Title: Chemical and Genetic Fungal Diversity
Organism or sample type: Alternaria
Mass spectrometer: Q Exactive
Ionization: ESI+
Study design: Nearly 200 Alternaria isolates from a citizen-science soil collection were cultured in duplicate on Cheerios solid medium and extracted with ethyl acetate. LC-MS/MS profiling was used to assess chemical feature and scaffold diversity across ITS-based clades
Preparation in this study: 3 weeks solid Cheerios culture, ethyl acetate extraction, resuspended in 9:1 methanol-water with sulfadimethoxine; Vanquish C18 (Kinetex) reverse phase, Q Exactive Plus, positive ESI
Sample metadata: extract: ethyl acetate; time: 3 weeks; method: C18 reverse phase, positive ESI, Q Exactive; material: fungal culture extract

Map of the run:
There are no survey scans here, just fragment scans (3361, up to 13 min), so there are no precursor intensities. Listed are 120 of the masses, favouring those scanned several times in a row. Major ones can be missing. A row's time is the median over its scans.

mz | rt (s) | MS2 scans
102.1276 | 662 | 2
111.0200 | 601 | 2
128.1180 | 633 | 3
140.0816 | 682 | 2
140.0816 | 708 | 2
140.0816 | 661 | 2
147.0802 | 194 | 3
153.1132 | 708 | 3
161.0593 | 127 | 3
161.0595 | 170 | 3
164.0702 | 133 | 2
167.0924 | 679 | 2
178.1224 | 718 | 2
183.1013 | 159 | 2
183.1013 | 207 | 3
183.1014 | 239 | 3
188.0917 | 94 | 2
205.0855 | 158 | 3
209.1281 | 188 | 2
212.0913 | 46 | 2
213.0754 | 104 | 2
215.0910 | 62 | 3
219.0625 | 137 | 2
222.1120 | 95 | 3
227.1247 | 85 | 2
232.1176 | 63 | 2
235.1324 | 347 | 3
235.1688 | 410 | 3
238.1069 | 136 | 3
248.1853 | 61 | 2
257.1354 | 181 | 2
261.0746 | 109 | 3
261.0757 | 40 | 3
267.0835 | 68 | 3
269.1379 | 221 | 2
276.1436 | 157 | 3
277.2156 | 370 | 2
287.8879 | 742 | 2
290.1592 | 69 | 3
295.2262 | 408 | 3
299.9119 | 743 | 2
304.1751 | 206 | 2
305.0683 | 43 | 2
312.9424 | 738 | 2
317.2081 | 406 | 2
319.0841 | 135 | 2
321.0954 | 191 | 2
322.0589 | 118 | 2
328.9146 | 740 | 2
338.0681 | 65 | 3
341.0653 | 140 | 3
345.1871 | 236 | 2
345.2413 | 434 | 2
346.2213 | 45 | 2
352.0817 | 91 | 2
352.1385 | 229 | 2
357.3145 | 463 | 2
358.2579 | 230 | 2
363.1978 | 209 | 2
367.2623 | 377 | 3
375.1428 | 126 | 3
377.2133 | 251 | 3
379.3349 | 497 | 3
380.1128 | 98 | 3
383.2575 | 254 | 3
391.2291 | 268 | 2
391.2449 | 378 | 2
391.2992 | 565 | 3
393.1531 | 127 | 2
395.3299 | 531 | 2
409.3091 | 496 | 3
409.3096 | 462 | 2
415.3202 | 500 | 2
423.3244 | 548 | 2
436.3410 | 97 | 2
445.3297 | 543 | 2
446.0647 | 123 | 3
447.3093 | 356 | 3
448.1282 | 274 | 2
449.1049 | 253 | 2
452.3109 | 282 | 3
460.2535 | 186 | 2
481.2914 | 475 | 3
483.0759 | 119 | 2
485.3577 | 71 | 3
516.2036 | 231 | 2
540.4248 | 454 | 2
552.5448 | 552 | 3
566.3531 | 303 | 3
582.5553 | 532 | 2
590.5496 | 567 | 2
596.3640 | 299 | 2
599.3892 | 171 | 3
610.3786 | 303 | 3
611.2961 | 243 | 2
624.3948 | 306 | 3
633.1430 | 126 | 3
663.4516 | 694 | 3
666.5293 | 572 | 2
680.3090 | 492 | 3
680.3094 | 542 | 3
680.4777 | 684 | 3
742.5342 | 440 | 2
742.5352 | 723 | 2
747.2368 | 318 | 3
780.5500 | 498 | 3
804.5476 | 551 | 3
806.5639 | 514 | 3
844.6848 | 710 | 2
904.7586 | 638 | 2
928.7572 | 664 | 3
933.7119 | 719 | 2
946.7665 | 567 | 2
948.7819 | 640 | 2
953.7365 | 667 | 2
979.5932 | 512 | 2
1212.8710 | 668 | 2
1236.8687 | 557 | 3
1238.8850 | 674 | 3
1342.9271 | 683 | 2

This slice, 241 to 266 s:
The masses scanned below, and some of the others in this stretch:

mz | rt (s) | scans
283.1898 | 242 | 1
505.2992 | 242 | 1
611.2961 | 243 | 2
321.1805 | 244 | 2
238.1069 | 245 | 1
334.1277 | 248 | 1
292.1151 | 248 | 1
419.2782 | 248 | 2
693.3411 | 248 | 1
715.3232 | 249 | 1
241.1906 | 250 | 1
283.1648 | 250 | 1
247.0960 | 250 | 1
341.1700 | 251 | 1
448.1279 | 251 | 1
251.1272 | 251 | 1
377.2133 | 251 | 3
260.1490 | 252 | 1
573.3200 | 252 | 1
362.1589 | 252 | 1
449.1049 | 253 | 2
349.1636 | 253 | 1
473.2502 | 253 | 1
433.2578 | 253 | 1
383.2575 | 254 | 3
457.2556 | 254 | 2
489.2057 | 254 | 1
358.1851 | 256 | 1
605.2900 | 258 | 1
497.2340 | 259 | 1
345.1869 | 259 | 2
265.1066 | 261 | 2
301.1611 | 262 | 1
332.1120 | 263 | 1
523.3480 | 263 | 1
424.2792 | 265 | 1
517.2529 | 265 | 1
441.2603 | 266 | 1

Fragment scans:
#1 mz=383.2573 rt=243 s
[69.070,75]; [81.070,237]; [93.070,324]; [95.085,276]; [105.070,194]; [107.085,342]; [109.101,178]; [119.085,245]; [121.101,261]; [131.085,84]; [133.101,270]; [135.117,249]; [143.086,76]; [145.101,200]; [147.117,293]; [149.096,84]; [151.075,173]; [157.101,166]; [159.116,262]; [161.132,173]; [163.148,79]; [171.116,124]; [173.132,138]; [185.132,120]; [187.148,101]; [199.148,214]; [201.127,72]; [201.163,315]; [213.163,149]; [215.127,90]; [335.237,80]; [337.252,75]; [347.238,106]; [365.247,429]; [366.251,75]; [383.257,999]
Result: Ion formula probably C25H35O3+.
Peak formulas, by exact mass:
69.070 = C5H9+
81.070 = C6H9+
93.070 = C7H9+
95.085 = C7H11+
105.070 = C8H9+
107.085 = C8H11+
109.101 = C8H13+
119.085 = C9H11+
121.101 = C9H13+
131.085 = C10H11+
133.101 = C10H13+
135.117 = C10H15+
143.086 = C11H11+
145.101 = C11H13+
147.117 = C11H15+
149.096 = C10H13O+
151.075 = C9H11O2+
157.101 = C12H13+
159.116 = C12H15+
161.132 = C12H17+
163.148 = C12H19+
171.116 = C13H15+
173.132 = C13H17+
185.132 = C14H17+
187.148 = C14H19+
199.148 = C15H19+
201.127 = C14H17O+
201.163 = C15H21+
213.163 = C16H21+
335.237 = C24H31O+ loss of CH4O2
337.252 = C24H33O+ loss of CH2O2
365.247 = C25H33O2+ loss of H2O
383.257 = precursor

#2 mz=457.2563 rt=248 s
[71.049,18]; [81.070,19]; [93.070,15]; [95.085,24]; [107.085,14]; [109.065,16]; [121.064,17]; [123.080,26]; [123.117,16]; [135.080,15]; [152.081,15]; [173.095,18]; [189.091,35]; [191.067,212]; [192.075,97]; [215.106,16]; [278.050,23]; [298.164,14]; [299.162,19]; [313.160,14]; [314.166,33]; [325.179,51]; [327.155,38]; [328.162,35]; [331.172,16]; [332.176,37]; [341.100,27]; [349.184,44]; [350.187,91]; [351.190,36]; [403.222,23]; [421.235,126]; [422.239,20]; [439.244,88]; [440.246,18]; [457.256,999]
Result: C25H38NaO6+; most likely C25H38O6 as [M+Na]+. No structure assigned. A better scan would help confirm this.
Peak formulas, by exact mass:
71.049 = C4H7O+
81.070 = C6H9+
93.070 = C7H9+
95.085 = C7H11+
107.085 = C8H11+
109.065 = C7H9O+
121.064 = C8H9O+
123.080 = C8H11O+
123.117 = C9H15+
135.080 = C9H11O+
173.095 = C12H13O+
189.091 = C12H13O2+
191.067 = C9H12NaO3+
215.106 = C14H15O2+
299.162 = C17H24NaO3+
327.155 = C18H24NaO4+
439.244 = C25H36NaO5+ loss of H2O
457.256 = precursor

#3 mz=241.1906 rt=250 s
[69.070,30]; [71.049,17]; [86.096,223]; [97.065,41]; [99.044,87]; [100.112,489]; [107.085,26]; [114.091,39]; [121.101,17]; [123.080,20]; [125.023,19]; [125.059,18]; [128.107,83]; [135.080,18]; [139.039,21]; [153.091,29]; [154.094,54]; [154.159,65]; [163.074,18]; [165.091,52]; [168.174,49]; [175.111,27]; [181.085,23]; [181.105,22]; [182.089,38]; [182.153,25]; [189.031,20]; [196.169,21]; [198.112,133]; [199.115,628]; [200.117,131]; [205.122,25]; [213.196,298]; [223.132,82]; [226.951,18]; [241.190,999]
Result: C13H25N2O2+; most likely C13H24N2O2 as [M+H]+. No structure assigned. Likely class: Carboxylic acids and derivatives.
Ranked candidates for C13H24N2O2 [M+H]+:
3,6-di(butan-2-yl)-1-methylpiperazine-2,5-dione, CCC(C)C1NC(=O)C(C(C)CC)N(C)C1=O 0.11
other 0.89
Peak formulas, by exact mass:
69.070 = C5H9+
86.096 = C5H12N+
97.065 = C6H9O+
99.044 = C5H7O2+
100.112 = C6H14N+
107.085 = C8H11+
114.091 = C6H12NO+
128.107 = C7H14NO+
153.091 = C9H13O2+ loss of C4H12N2
154.159 = C10H20N+ loss of C3H5NO2
168.174 = C11H22N+ loss of C2H3NO2
213.196 = C12H25N2O+ loss of CO
241.190 = precursor

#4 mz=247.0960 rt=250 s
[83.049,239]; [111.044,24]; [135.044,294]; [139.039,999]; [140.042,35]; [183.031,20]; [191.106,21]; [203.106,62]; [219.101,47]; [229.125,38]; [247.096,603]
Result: Composition C14H15O4+; not identified further.
Ranked candidates:
COc1cc(-c2c(C)cccc2O)oc(=O)c1C as [M+H]+ (in silico) 0.07
Infectopyrone, COc1cc(C(C)=CC(C)=CC(=O)O)oc(=O)c1C as [M+H-H2O]+ 0.06
COc1cc(=O)oc(C=CC=CC=CC=O)c1C as [M+H]+ (in silico) 0.03
other 0.84
Peak formulas, by exact mass:
83.049 = C5H7O+
135.044 = C8H7O2+
139.039 = C7H7O3+
203.106 = C13H15O2+ loss of CO2
219.101 = C13H15O3+ loss of CO
247.096 = precursor

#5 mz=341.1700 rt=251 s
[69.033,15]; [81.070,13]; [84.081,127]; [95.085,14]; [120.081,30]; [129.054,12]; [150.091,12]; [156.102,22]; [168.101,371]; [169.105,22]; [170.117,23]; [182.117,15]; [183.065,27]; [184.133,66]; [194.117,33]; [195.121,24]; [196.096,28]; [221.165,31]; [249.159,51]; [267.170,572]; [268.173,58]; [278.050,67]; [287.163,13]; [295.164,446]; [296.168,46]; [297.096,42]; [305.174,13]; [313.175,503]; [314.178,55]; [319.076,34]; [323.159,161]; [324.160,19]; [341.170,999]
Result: C16H25N2O6+; most likely C16H24N2O6 as [M+H]+. No structure assigned.
Peak formulas, by exact mass:
84.081 = C5H10N+
120.081 = C8H10N+
168.101 = C9H14NO2+
170.117 = C9H16NO2+
183.065 = C9H11O4+
184.133 = C10H18NO2+
194.117 = C11H16NO2+
196.096 = C10H14NO3+
221.165 = C13H21N2O+
249.159 = C14H21N2O2+ loss of C2H4O4
267.170 = C14H23N2O3+ loss of C2H2O3
295.164 = C15H23N2O4+ loss of CH2O2
313.175 = C15H25N2O5+ loss of CO
323.159 = C16H23N2O5+ loss of H2O
341.170 = precursor

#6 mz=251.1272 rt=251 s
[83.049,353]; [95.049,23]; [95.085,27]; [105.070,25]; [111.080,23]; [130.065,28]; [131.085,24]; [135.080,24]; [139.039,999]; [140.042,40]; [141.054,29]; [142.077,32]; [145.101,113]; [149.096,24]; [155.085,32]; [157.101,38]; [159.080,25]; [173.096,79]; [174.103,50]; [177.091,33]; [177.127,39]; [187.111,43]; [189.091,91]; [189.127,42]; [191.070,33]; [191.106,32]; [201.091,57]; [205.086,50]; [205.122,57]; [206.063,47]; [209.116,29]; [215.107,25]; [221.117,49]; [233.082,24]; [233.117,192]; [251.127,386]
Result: Composition C14H19O4+; not identified further. Likely class: Pyrans.
Peak formulas, by exact mass:
83.049 = C5H7O+
139.039 = C7H7O3+
145.101 = C11H13+
173.096 = C12H13O+ loss of C2H6O3
187.111 = C13H15O+ loss of CH2O2 + H2O
189.091 = C12H13O2+ loss of C2H6O2
189.127 = C13H17O+ loss of CH2O3
201.091 = C13H13O2+
205.086 = C12H13O3+ loss of C2H6O
205.122 = C13H17O2+ loss of CH2O2
221.117 = C13H17O3+ loss of CH2O
233.117 = C14H17O3+ loss of H2O
251.127 = precursor

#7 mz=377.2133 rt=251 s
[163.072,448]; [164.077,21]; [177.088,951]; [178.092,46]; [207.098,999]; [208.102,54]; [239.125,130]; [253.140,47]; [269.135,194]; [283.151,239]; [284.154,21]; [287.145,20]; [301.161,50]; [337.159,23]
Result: [M+H]+ of C14H28N6O6; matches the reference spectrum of COCN(CO)c1nc(N(COC)COC)nc(N(COC)COC)n1.
Peak formulas, by exact mass:
163.072 = C6H7N6+
177.088 = C7H9N6+
207.098 = C8H11N6O+
253.140 = C9H21N2O6+
283.151 = C11H19N6O3+
287.145 = C10H19N6O4+ loss of C4H10O2
301.161 = C11H21N6O4+ loss of C3H8O2

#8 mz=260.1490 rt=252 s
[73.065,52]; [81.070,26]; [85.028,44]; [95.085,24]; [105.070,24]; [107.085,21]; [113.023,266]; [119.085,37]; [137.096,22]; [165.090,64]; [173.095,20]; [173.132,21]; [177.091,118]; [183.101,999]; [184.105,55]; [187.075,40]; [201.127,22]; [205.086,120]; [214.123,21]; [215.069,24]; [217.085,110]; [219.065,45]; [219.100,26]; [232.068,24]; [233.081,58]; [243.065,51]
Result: C12H22NO5+; most likely C12H18O5 as [M+NH4]+. No structure assigned.
Peak formulas, by exact mass:
73.065 = C4H9O+
85.028 = C4H5O2+
113.023 = C5H5O3+
165.090 = C10H13O2+
177.091 = C11H13O2+
183.101 = C10H15O3+ loss of C2H7NO2

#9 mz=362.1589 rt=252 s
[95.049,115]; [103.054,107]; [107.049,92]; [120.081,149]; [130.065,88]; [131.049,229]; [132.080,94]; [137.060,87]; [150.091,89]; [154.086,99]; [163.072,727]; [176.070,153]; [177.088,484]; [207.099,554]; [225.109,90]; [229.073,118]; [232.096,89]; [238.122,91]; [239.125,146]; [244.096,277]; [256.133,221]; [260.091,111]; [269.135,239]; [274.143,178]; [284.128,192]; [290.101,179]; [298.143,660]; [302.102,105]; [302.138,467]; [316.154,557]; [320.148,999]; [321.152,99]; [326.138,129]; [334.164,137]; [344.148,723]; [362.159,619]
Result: C19H24NO6+; most likely C19H23NO6 as [M+H]+. No structure assigned.
Peak formulas, by exact mass:
95.049 = C6H7O+
103.054 = C8H7+
107.049 = C7H7O+
120.081 = C8H10N+
130.065 = C9H8N+
131.049 = C9H7O+
132.080 = C9H10N+
137.060 = C8H9O2+
150.091 = C9H12NO+
154.086 = C8H12NO2+
176.070 = C10H10NO2+
229.073 = C13H11NO3+•
232.096 = C13H14NO3+
238.122 = C16H16NO+
244.096 = C14H14NO3+
256.133 = C16H18NO2+
260.091 = C14H14NO4+
274.143 = C16H20NO3+ loss of C3H4O3
284.128 = C17H18NO3+ loss of C2H6O3
290.101 = C15H16NO5+ loss of C4H8O
298.143 = C18H20NO3+ loss of CH2O2 + H2O
302.102 = C16H16NO5+ loss of C3H8O
302.138 = C17H20NO4+ loss of C2H4O2
316.154 = C18H22NO4+ loss of CH2O2
320.148 = C17H22NO5+ loss of C2H2O
326.138 = C19H20NO4+ loss of 2 H2O
334.164 = C18H24NO5+ loss of CO
344.148 = C19H22NO5+ loss of H2O
362.159 = precursor

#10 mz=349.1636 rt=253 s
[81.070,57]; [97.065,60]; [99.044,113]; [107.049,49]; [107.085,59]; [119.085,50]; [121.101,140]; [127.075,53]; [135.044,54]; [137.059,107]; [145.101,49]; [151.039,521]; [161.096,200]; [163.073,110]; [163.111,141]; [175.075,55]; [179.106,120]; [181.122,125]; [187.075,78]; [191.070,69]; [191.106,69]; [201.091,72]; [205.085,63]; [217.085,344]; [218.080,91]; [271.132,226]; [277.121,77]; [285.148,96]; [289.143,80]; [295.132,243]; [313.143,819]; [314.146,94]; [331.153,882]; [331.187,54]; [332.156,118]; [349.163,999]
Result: C19H25O6+; most likely C19H24O6 as [M+H]+. No structure assigned.
Peak formulas, by exact mass:
81.070 = C6H9+
97.065 = C6H9O+
99.044 = C5H7O2+
107.049 = C7H7O+
107.085 = C8H11+
119.085 = C9H11+
121.101 = C9H13+
127.075 = C7H11O2+
135.044 = C8H7O2+
137.059 = C8H9O2+
145.101 = C11H13+
151.039 = C8H7O3+
161.096 = C11H13O+
163.111 = C11H15O+
175.075 = C11H11O2+
179.106 = C11H15O2+
181.122 = C11H17O2+
187.075 = C12H11O2+
191.070 = C11H11O3+
191.106 = C12H15O2+
201.091 = C13H13O2+
205.085 = C12H13O3+
217.085 = C13H13O3+
271.132 = C17H19O3+ loss of C2H6O3
277.121 = C19H17O2+
285.148 = C18H21O3+ loss of CH2O2 + H2O
289.143 = C17H21O4+ loss of C2H4O2
295.132 = C19H19O3+ loss of 3 H2O
313.143 = C19H21O4+ loss of 2 H2O
331.153 = C19H23O5+ loss of H2O
349.163 = precursor

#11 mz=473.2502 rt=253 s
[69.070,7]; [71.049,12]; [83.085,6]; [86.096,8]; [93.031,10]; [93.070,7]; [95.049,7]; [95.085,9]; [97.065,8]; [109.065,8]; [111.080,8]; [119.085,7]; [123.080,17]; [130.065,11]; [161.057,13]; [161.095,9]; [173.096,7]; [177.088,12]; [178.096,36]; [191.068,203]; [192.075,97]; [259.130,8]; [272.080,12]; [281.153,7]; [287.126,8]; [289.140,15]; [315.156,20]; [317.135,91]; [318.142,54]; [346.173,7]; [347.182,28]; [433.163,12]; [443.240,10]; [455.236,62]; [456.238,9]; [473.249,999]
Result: C25H38NaO7+; most likely C25H38O7 as [M+Na]+. No structure assigned.
Peak formulas, by exact mass:
71.049 = C4H7O+
93.031 = C4H6NaO+
95.085 = C7H11+
109.065 = C7H9O+
111.080 = C7H11O+
123.080 = C8H11O+
161.057 = C8H10NaO2+
161.095 = C11H13O+
177.088 = C9H14NaO2+
191.068 = C9H12NaO3+
287.126 = C15H20NaO4+
289.140 = C15H22NaO4+
315.156 = C17H24NaO4+
317.135 = C16H22NaO5+
318.142 = C16H23NaO5+•
347.182 = C18H28NaO5+
443.240 = C24H36NaO6+ loss of CH2O
473.249 = precursor

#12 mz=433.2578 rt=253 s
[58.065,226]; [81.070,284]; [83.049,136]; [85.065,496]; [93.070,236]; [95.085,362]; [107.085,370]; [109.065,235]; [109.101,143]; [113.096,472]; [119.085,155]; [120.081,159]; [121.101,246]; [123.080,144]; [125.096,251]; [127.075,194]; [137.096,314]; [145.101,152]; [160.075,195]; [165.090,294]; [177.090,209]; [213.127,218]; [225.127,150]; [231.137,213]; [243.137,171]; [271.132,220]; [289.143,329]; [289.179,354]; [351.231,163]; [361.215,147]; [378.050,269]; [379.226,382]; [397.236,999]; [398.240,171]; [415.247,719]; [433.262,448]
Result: Formula only (level 4): ion C25H37O6+; adduct uncertain.
Peak formulas, by exact mass:
81.070 = C6H9+
83.049 = C5H7O+
85.065 = C5H9O+
93.070 = C7H9+
95.085 = C7H11+
107.085 = C8H11+
109.065 = C7H9O+
109.101 = C8H13+
113.096 = C7H13O+
119.085 = C9H11+
121.101 = C9H13+
123.080 = C8H11O+
125.096 = C8H13O+
127.075 = C7H11O2+
137.096 = C9H13O+
145.101 = C11H13+
165.090 = C10H13O2+
177.090 = C11H13O2+
213.127 = C15H17O+
225.127 = C16H17O+
231.137 = C15H19O2+
243.137 = C16H19O2+
271.132 = C17H19O3+
289.143 = C17H21O4+
289.179 = C18H25O3+
351.231 = C24H31O2+
361.215 = C25H29O2+
379.226 = C25H31O3+ loss of 3 H2O
397.236 = C25H33O4+ loss of 2 H2O
415.247 = C25H35O5+ loss of H2O
433.262 = precursor

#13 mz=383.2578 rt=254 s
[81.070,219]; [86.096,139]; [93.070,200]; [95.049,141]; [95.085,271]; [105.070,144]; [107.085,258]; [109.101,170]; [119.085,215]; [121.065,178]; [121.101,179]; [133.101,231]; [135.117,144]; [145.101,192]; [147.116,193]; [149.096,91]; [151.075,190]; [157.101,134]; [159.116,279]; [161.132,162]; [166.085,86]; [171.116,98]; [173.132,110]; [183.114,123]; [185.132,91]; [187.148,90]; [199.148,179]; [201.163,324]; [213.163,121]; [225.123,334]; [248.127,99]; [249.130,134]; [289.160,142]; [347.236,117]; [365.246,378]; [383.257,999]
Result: Mass differences fit H2O to 365.246, 2 H2O to 347.236. Fragments with one fitting formula: 173.132 C13H17+, 171.116 C13H15+, 161.132 C12H17+, 159.116 C12H15+, 157.101 C12H13+, 149.096 C10H13O+, 147.116 C11H15+, 145.101 C11H13+, 135.117 C10H15+, 133.101 C10H13+, 121.101 C9H13+, 121.065 C8H9O+, 119.085 C9H11+, 109.101 C8H13+, 107.085 C8H11+, 105.070 C8H9+, 95.085 C7H11+, 95.049 C6H7O+, 93.070 C7H9+, 86.096 C5H12N+, 81.070 C6H9+.

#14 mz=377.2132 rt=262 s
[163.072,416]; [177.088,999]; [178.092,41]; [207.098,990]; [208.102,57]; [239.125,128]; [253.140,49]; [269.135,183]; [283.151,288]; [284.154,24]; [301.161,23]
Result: Level 2: C14H28N6O6 | [M+H]+ | COCN(CO)c1nc(N(COC)COC)nc(N(COC)COC)n1.
Peak formulas, by exact mass:
163.072 = C6H7N6+
177.088 = C7H9N6+
207.098 = C8H11N6O+
283.151 = C11H19N6O3+
301.161 = C11H21N6O4+ loss of C3H8O2

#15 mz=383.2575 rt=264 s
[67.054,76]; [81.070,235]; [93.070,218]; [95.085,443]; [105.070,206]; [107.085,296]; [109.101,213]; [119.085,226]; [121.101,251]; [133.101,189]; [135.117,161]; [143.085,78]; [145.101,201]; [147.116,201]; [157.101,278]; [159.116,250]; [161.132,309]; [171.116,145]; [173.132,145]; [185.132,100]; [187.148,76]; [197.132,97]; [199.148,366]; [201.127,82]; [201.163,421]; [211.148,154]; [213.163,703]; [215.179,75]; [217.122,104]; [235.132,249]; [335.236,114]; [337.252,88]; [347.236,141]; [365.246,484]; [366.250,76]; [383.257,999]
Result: Ion formula probably C25H35O3+.
Peak formulas, by exact mass:
67.054 = C5H7+
81.070 = C6H9+
93.070 = C7H9+
95.085 = C7H11+
105.070 = C8H9+
107.085 = C8H11+
109.101 = C8H13+
119.085 = C9H11+
121.101 = C9H13+
133.101 = C10H13+
135.117 = C10H15+
143.085 = C11H11+
145.101 = C11H13+
147.116 = C11H15+
157.101 = C12H13+
159.116 = C12H15+
161.132 = C12H17+
171.116 = C13H15+
173.132 = C13H17+
185.132 = C14H17+
187.148 = C14H19+
197.132 = C15H17+
199.148 = C15H19+
201.127 = C14H17O+
201.163 = C15H21+
211.148 = C16H19+
213.163 = C16H21+
215.179 = C16H23+
217.122 = C14H17O2+
235.132 = C14H19O3+
335.236 = C24H31O+ loss of CH4O2
337.252 = C24H33O+ loss of CH2O2
347.236 = C25H31O+ loss of 2 H2O
365.246 = C25H33O2+ loss of H2O
383.257 = precursor

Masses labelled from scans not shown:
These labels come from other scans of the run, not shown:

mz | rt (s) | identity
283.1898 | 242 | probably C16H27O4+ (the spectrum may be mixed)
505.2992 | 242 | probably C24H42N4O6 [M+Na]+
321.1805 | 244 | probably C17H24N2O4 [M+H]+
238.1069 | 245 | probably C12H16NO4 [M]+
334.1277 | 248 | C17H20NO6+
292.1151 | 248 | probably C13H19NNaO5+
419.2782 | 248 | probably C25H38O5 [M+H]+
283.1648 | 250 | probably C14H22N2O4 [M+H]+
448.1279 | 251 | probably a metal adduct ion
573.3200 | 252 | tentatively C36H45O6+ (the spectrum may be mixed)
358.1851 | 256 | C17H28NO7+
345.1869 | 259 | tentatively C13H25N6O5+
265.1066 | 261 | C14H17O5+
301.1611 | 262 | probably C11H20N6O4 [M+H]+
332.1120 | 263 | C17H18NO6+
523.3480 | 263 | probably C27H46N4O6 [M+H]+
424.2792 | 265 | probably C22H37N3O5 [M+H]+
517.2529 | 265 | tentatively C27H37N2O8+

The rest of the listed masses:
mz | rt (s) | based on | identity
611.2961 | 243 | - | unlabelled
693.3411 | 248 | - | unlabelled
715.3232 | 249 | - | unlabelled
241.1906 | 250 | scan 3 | probably C13H24N2O2 [M+H]+
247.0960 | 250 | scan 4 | C14H15O4+
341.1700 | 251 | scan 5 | probably C16H24N2O6 [M+H]+
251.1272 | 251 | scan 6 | C14H19O4+
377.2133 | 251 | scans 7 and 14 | putatively COCN(CO)c1nc(N(COC)COC)nc(N(COC)COC)n1, C14H28N6O6 [M+H]+, usually a lab contaminant
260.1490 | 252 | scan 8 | probably C12H18O5 [M+NH4]+
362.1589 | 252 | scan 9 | probably C19H23NO6 [M+H]+
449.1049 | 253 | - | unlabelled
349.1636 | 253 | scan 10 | probably C19H24O6 [M+H]+
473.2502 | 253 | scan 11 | probably C25H38O7 [M+Na]+
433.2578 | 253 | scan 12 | C25H37O6+
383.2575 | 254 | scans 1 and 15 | tentatively C25H35O3+
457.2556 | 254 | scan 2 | probably C25H38O6 [M+Na]+
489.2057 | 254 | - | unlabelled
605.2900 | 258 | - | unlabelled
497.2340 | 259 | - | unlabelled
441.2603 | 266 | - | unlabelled